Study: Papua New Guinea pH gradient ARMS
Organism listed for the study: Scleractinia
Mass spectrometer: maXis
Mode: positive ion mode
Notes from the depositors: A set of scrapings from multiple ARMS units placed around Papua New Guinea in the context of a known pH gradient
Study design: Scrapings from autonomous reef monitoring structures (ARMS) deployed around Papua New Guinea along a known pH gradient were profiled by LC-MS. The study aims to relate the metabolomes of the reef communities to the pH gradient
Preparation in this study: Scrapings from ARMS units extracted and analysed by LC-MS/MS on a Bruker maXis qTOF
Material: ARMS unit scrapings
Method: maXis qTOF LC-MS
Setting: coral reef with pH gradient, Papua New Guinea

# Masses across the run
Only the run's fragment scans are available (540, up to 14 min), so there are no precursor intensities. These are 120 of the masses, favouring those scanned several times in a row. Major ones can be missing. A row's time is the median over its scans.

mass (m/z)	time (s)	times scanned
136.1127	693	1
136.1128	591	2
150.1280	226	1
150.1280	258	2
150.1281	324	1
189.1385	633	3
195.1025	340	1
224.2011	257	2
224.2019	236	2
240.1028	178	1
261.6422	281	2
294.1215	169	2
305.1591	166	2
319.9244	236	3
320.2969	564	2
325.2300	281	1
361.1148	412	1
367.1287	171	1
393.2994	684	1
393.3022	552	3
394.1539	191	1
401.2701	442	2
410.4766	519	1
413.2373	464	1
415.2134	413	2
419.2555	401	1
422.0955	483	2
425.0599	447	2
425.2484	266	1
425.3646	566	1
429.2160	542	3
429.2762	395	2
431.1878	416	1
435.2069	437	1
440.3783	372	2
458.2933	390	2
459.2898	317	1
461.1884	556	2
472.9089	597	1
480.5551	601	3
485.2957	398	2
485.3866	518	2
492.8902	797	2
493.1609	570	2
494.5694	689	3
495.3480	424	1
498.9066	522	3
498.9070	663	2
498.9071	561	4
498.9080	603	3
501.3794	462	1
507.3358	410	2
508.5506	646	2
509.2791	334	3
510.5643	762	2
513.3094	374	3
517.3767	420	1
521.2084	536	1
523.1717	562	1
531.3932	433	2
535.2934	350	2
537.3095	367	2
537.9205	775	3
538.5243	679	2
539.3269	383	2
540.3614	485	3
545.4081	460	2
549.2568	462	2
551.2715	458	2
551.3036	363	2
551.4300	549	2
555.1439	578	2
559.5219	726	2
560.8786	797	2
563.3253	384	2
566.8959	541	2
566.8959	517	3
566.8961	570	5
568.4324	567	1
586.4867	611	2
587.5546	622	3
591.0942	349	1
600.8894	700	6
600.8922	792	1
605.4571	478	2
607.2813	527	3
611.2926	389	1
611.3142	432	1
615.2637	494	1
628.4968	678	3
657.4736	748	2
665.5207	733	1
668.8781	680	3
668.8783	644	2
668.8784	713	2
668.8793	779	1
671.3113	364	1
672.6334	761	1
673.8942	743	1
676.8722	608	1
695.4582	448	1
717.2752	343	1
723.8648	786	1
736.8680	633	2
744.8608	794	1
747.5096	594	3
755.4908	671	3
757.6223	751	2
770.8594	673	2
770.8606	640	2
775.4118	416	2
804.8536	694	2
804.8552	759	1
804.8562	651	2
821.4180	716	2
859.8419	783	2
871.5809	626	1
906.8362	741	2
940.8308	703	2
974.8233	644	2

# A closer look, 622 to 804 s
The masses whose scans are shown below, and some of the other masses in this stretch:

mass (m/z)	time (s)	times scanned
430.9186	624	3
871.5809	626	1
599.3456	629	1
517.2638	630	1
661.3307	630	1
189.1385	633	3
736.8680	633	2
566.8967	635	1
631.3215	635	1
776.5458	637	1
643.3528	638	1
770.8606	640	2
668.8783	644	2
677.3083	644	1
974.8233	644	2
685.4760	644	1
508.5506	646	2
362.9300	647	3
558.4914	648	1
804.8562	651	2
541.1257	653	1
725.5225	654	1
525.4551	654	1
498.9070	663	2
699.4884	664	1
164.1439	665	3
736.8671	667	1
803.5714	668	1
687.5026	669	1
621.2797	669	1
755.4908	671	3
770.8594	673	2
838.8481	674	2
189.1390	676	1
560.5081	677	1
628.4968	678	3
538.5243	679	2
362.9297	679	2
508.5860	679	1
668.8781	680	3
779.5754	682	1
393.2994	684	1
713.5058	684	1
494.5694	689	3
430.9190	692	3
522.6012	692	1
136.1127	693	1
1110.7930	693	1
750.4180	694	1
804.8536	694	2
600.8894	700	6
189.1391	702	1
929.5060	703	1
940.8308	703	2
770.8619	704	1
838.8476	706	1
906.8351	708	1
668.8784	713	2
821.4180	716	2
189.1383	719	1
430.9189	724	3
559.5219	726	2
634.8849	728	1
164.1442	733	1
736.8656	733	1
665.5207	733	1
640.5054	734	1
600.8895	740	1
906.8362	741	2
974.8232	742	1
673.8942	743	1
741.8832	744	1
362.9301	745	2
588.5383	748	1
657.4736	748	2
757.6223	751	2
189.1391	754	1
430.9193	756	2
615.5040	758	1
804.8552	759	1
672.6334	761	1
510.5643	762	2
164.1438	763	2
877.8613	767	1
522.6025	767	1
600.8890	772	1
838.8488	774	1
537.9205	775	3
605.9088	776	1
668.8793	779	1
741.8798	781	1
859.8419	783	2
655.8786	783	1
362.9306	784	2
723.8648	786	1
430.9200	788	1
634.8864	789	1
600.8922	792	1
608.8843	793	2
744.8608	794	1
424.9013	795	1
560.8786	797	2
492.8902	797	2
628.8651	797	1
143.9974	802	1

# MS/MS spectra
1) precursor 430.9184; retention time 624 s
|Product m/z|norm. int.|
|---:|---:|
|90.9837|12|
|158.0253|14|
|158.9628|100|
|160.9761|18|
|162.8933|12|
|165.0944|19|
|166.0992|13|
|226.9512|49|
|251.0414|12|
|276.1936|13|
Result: Reads as inorganic or metal-containing ion. A better scan would help confirm this.

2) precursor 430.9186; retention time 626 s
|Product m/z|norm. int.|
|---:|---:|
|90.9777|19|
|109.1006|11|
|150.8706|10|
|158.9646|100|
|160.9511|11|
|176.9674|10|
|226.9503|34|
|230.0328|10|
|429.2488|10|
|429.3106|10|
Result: Reads as inorganic or metal-containing ion. A better scan would help confirm this.

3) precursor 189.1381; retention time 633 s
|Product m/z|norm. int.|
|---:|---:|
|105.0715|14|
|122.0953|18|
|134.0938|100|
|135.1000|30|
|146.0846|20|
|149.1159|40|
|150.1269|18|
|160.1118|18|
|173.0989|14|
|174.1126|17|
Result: Tentative composition C12H17N2+. A better scan would help confirm this. Much of the strong signal is not assigned to this ion.

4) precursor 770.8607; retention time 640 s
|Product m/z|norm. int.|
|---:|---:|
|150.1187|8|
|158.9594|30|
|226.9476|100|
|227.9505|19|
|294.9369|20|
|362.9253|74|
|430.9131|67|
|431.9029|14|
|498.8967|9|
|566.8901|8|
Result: Reads as salt cluster ion (C11H7O18F6Na10+). A better scan would help confirm this.

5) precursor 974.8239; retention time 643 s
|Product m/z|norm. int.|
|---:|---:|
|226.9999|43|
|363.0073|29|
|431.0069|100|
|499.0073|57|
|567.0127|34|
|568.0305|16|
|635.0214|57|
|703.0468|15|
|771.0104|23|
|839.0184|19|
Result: Tentative composition C63H108NO6+. A better scan would help confirm this. Much of the strong signal is not assigned to this ion.

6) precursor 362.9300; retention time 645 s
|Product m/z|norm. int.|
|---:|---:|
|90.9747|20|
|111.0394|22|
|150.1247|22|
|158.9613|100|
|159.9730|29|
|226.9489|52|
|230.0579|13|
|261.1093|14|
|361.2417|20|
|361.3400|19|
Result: Reads as salt cluster ion.

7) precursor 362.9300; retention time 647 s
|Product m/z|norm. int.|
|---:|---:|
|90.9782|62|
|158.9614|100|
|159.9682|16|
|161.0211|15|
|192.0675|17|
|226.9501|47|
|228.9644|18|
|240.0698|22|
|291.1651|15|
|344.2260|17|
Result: Reads as salt cluster ion.

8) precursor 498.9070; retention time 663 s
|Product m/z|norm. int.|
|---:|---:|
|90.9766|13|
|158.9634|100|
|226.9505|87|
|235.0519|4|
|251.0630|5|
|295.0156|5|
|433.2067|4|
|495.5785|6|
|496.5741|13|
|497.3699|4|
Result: Reads as inorganic or metal-containing ion.

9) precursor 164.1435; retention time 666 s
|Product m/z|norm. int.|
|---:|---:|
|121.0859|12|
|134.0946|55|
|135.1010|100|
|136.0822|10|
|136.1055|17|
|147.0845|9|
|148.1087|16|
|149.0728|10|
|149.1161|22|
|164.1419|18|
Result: Composition C11H18N+; not identified further. A better scan would help confirm this. Much of the strong signal is not assigned to this ion.

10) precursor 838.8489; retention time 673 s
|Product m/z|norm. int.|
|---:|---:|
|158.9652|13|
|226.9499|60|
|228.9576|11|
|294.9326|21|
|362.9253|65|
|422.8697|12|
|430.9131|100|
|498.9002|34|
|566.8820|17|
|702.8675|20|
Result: Reads as salt cluster ion (C12H12O24Na13+). A better scan would help confirm this.

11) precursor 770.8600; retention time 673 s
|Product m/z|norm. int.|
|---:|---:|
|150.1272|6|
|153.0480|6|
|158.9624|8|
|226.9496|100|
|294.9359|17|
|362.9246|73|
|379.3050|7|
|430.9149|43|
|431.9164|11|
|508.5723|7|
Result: Reads as salt cluster ion (C11H7O18F6Na10+). A better scan would help confirm this.

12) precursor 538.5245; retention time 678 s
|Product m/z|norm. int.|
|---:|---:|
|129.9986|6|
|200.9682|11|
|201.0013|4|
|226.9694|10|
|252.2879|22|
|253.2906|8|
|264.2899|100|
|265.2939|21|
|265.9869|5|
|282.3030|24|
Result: Tentative composition C34H68NO3+. A better scan would help confirm this. Much of the strong signal is not assigned to this ion.

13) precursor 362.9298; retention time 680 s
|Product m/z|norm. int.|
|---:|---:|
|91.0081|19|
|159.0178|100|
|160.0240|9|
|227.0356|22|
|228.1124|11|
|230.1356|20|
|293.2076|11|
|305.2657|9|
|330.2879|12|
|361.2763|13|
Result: Reads as salt cluster ion. A better scan would help confirm this.

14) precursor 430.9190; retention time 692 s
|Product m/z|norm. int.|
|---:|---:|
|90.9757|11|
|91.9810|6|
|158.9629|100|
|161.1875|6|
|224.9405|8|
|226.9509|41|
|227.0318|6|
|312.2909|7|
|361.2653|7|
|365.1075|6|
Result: Reads as inorganic or metal-containing ion.

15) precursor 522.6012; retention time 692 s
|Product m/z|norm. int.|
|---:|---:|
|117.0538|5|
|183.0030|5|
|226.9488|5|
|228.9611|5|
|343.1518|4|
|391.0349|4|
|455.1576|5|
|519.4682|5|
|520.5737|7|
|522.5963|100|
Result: Tentative composition C36H76N+. A better scan would help confirm this.

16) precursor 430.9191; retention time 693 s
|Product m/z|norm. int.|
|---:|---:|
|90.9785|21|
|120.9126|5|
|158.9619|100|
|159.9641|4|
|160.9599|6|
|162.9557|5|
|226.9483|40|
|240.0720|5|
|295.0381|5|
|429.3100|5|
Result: Reads as inorganic or metal-containing ion.

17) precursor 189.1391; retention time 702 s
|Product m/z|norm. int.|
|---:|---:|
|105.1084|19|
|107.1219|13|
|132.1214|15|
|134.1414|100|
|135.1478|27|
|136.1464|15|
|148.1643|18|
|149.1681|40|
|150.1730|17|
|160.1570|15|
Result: Tentative composition C12H17N2+. A better scan would help confirm this. Much of the strong signal is not assigned to this ion.

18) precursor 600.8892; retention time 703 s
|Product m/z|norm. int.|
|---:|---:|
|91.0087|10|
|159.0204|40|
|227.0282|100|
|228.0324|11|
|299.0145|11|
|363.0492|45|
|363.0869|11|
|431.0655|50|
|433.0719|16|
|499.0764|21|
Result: Reads as inorganic or metal-containing ion. A better scan would help confirm this.

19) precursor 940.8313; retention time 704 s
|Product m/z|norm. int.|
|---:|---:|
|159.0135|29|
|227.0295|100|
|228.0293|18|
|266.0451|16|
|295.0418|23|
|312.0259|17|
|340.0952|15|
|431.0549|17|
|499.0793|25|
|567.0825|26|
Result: Tentative composition C60H110NO6+. Much of the strong signal is not assigned to this ion.

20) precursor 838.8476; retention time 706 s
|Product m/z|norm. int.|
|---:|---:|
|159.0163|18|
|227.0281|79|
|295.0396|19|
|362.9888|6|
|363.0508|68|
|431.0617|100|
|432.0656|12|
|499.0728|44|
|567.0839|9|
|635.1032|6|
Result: Reads as salt cluster ion (C12H8O20F6Na11+). A better scan would help confirm this.

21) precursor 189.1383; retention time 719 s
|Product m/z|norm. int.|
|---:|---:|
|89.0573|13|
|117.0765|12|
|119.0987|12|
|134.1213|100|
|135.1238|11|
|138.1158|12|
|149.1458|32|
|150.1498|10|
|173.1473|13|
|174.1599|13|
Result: Composition C12H17N2+; not identified further. A better scan would help confirm this. Much of the strong signal is not assigned to this ion.

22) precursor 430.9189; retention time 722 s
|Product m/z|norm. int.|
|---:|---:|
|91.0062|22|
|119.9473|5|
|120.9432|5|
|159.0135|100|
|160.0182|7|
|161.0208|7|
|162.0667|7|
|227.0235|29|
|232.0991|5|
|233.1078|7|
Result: Reads as salt cluster ion (C6H6O12Na7+). A better scan would help confirm this.

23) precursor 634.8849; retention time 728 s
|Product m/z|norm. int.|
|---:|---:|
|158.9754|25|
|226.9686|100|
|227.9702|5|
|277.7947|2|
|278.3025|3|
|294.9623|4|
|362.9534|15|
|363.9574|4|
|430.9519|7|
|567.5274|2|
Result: Reads as inorganic or metal-containing ion.

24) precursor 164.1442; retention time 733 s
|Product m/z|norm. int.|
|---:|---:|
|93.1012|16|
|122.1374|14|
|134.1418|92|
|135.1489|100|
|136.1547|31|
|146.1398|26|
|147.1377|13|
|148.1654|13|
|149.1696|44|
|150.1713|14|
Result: Tentative composition C11H18N+. A better scan would help confirm this. Much of the strong signal is not assigned to this ion.

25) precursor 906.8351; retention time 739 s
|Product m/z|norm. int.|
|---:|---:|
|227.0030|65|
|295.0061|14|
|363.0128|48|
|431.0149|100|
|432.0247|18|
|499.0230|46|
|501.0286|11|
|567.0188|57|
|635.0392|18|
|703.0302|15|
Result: Reads as salt cluster ion (C13H13O26Na14+). A better scan would help confirm this.

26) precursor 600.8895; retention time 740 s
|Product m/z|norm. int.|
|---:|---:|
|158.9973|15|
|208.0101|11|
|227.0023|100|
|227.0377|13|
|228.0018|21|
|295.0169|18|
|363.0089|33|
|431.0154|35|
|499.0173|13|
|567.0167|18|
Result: Reads as inorganic or metal-containing ion. A better scan would help confirm this.

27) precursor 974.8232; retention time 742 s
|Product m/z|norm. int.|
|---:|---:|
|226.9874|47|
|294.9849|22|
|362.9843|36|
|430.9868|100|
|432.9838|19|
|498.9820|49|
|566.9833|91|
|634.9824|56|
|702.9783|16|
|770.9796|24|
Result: Tentative composition C63H108NO6+. A better scan would help confirm this. Much of the strong signal is not assigned to this ion.

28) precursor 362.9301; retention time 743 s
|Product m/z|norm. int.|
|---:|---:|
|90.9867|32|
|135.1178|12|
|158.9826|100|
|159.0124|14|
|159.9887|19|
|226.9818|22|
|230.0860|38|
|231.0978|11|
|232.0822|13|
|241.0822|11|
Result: Reads as salt cluster ion.

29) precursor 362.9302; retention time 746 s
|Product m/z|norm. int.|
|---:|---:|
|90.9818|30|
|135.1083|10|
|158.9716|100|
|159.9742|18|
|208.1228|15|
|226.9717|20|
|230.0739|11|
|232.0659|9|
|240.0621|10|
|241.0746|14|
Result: Reads as inorganic or metal-containing ion. A better scan would help confirm this.

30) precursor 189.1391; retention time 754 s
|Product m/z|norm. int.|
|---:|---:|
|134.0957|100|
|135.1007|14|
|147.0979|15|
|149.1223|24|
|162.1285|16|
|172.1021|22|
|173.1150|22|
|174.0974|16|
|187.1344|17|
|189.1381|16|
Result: Tentative composition C12H17N2+. A better scan would help confirm this. Much of the strong signal is not assigned to this ion.

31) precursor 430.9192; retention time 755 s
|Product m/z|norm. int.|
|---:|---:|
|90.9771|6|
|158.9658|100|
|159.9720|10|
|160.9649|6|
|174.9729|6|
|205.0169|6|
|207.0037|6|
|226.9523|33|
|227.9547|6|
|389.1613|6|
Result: Reads as inorganic or metal-containing ion. A better scan would help confirm this.

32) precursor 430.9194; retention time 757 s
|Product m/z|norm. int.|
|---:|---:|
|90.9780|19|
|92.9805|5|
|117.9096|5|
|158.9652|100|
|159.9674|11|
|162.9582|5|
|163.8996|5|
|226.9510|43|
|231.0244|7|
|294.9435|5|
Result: Reads as inorganic or metal-containing ion.

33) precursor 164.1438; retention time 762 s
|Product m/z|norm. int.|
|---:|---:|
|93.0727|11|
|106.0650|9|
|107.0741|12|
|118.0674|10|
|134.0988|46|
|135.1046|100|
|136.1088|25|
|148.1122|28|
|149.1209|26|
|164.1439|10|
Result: Ion C11H18N+, likely [M+H]+ of C11H17N; structure open. A better scan would help confirm this.
Peaks:
106.0650: C7H8N+ (C4H10 lost)
148.1122: C10H14N+ (CH4 lost)
164.1439: precursor

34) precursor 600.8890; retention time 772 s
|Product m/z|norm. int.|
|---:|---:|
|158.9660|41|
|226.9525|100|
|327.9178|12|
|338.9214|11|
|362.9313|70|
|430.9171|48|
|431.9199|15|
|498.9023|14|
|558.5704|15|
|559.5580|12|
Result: Reads as inorganic or metal-containing ion. A better scan would help confirm this.

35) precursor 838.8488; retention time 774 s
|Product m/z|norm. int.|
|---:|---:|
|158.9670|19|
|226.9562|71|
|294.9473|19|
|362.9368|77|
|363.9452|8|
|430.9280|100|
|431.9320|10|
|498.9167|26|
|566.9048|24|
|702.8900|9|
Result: Reads as salt cluster ion (C12H12O24Na13+). A better scan would help confirm this.

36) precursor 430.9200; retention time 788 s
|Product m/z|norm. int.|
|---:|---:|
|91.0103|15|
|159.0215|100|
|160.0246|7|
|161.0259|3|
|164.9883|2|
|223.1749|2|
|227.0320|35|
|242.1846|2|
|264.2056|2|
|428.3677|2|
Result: Reads as inorganic or metal-containing ion. A better scan would help confirm this.

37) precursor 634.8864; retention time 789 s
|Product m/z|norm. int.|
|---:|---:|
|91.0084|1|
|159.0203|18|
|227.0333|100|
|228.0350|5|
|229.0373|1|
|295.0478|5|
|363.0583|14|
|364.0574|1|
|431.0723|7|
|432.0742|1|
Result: Reads as inorganic or metal-containing ion. A better scan would help confirm this.

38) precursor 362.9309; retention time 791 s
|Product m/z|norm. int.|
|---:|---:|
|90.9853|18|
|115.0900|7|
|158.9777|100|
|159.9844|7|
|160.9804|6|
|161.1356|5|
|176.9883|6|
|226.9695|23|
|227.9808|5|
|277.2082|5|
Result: Reads as inorganic or metal-containing ion. A better scan would help confirm this.

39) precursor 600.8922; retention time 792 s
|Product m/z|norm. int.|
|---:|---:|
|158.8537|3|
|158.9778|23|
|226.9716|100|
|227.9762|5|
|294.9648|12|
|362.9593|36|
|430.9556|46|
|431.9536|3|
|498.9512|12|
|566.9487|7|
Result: Reads as inorganic or metal-containing ion. A better scan would help confirm this.

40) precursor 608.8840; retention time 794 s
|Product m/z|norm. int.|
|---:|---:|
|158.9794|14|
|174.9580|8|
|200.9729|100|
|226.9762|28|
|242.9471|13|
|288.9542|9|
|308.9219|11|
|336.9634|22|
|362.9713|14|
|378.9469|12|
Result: Reads as inorganic or metal-containing ion. A better scan would help confirm this.

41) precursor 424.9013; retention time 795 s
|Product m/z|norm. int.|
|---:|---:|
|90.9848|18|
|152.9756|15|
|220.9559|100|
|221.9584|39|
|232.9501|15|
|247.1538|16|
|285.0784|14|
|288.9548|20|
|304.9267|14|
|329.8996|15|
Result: Reads as inorganic or metal-containing ion. A better scan would help confirm this.

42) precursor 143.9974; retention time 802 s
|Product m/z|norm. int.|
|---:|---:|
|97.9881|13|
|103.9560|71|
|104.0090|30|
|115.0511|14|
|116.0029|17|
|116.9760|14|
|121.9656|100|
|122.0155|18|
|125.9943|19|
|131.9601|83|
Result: Reads as inorganic or metal-containing ion. A better scan would help confirm this.

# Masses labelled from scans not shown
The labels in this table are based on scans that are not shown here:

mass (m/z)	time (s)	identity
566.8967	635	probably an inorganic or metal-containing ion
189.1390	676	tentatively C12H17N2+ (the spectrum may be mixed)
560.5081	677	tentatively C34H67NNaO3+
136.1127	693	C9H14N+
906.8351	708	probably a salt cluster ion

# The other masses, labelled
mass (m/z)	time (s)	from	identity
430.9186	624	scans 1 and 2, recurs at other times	probably an inorganic or metal-containing ion (perhaps background, or a peak's tail)
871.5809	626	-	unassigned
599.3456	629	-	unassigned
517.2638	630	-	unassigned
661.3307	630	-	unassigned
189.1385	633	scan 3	tentatively C12H17N2+ (the spectrum may be mixed)
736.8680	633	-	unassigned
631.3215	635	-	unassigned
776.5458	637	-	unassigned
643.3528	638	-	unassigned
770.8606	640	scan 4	probably a salt cluster ion
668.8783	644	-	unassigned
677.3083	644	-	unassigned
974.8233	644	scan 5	tentatively C63H108NO6+ (the spectrum may be mixed)
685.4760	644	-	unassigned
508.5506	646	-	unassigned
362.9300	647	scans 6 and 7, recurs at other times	probably a salt cluster ion (perhaps background, or a peak's tail)
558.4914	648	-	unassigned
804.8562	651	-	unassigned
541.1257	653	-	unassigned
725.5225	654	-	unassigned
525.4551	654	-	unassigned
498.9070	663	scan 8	probably an inorganic or metal-containing ion
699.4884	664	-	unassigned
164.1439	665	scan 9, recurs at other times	probably C11H18N+ (the spectrum may be mixed) (perhaps background, or a peak's tail)
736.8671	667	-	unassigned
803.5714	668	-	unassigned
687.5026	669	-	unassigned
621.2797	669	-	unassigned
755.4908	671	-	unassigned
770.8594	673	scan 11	probably a salt cluster ion
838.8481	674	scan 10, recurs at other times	probably a salt cluster ion (perhaps background, or a peak's tail)
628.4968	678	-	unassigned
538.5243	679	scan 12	tentatively C34H68NO3+ (the spectrum may be mixed)
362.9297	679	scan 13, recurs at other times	probably a salt cluster ion (perhaps background, or a peak's tail)
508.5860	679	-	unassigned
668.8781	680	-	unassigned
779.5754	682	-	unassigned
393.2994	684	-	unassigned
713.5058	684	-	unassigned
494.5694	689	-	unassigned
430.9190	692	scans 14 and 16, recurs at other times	probably an inorganic or metal-containing ion (perhaps background, or a peak's tail)
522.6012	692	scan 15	tentatively C36H76N+
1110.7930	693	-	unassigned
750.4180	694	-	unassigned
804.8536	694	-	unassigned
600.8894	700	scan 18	probably an inorganic or metal-containing ion
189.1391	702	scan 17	tentatively C12H17N2+ (the spectrum may be mixed)
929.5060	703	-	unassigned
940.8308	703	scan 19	tentatively C60H110NO6+ (the spectrum may be mixed)
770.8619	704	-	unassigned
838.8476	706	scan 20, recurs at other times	probably a salt cluster ion (perhaps background, or a peak's tail)
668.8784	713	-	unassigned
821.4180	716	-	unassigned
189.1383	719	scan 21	probably C12H17N2+ (the spectrum may be mixed)
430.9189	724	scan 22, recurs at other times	probably a salt cluster ion (perhaps background, or a peak's tail)
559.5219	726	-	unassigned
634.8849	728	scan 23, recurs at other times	probably an inorganic or metal-containing ion (perhaps background, or a peak's tail)
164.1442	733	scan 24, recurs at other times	tentatively C11H18N+ (the spectrum may be mixed) (perhaps background, or a peak's tail)
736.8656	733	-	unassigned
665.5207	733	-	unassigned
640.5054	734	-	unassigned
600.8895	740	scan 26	probably an inorganic or metal-containing ion
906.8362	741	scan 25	probably a salt cluster ion
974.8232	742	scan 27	tentatively C63H108NO6+ (the spectrum may be mixed)
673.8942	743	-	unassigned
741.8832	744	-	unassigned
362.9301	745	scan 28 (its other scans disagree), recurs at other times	probably a salt cluster ion (perhaps background, or a peak's tail)
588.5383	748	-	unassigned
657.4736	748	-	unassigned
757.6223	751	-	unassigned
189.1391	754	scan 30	tentatively C12H17N2+ (the spectrum may be mixed)
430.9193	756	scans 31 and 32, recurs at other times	probably an inorganic or metal-containing ion (perhaps background, or a peak's tail)
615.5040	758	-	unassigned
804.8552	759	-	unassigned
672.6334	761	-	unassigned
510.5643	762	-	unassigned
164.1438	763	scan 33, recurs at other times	probably C11H17N [M+H]+ (perhaps background, or a peak's tail)
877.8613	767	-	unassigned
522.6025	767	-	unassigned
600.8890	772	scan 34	probably an inorganic or metal-containing ion
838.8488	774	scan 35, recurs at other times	probably a salt cluster ion (perhaps background, or a peak's tail)
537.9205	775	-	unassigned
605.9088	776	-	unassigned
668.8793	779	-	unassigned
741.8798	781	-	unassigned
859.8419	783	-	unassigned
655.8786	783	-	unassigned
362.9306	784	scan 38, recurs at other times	probably an inorganic or metal-containing ion (perhaps background, or a peak's tail)
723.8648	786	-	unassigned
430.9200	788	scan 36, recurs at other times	probably an inorganic or metal-containing ion (perhaps background, or a peak's tail)
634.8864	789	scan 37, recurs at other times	probably an inorganic or metal-containing ion (perhaps background, or a peak's tail)
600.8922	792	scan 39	probably an inorganic or metal-containing ion
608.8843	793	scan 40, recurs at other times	probably an inorganic or metal-containing ion (perhaps background, or a peak's tail)
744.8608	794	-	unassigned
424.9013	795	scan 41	probably an inorganic or metal-containing ion
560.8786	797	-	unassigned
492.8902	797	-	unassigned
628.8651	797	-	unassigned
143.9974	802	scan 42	probably an inorganic or metal-containing ion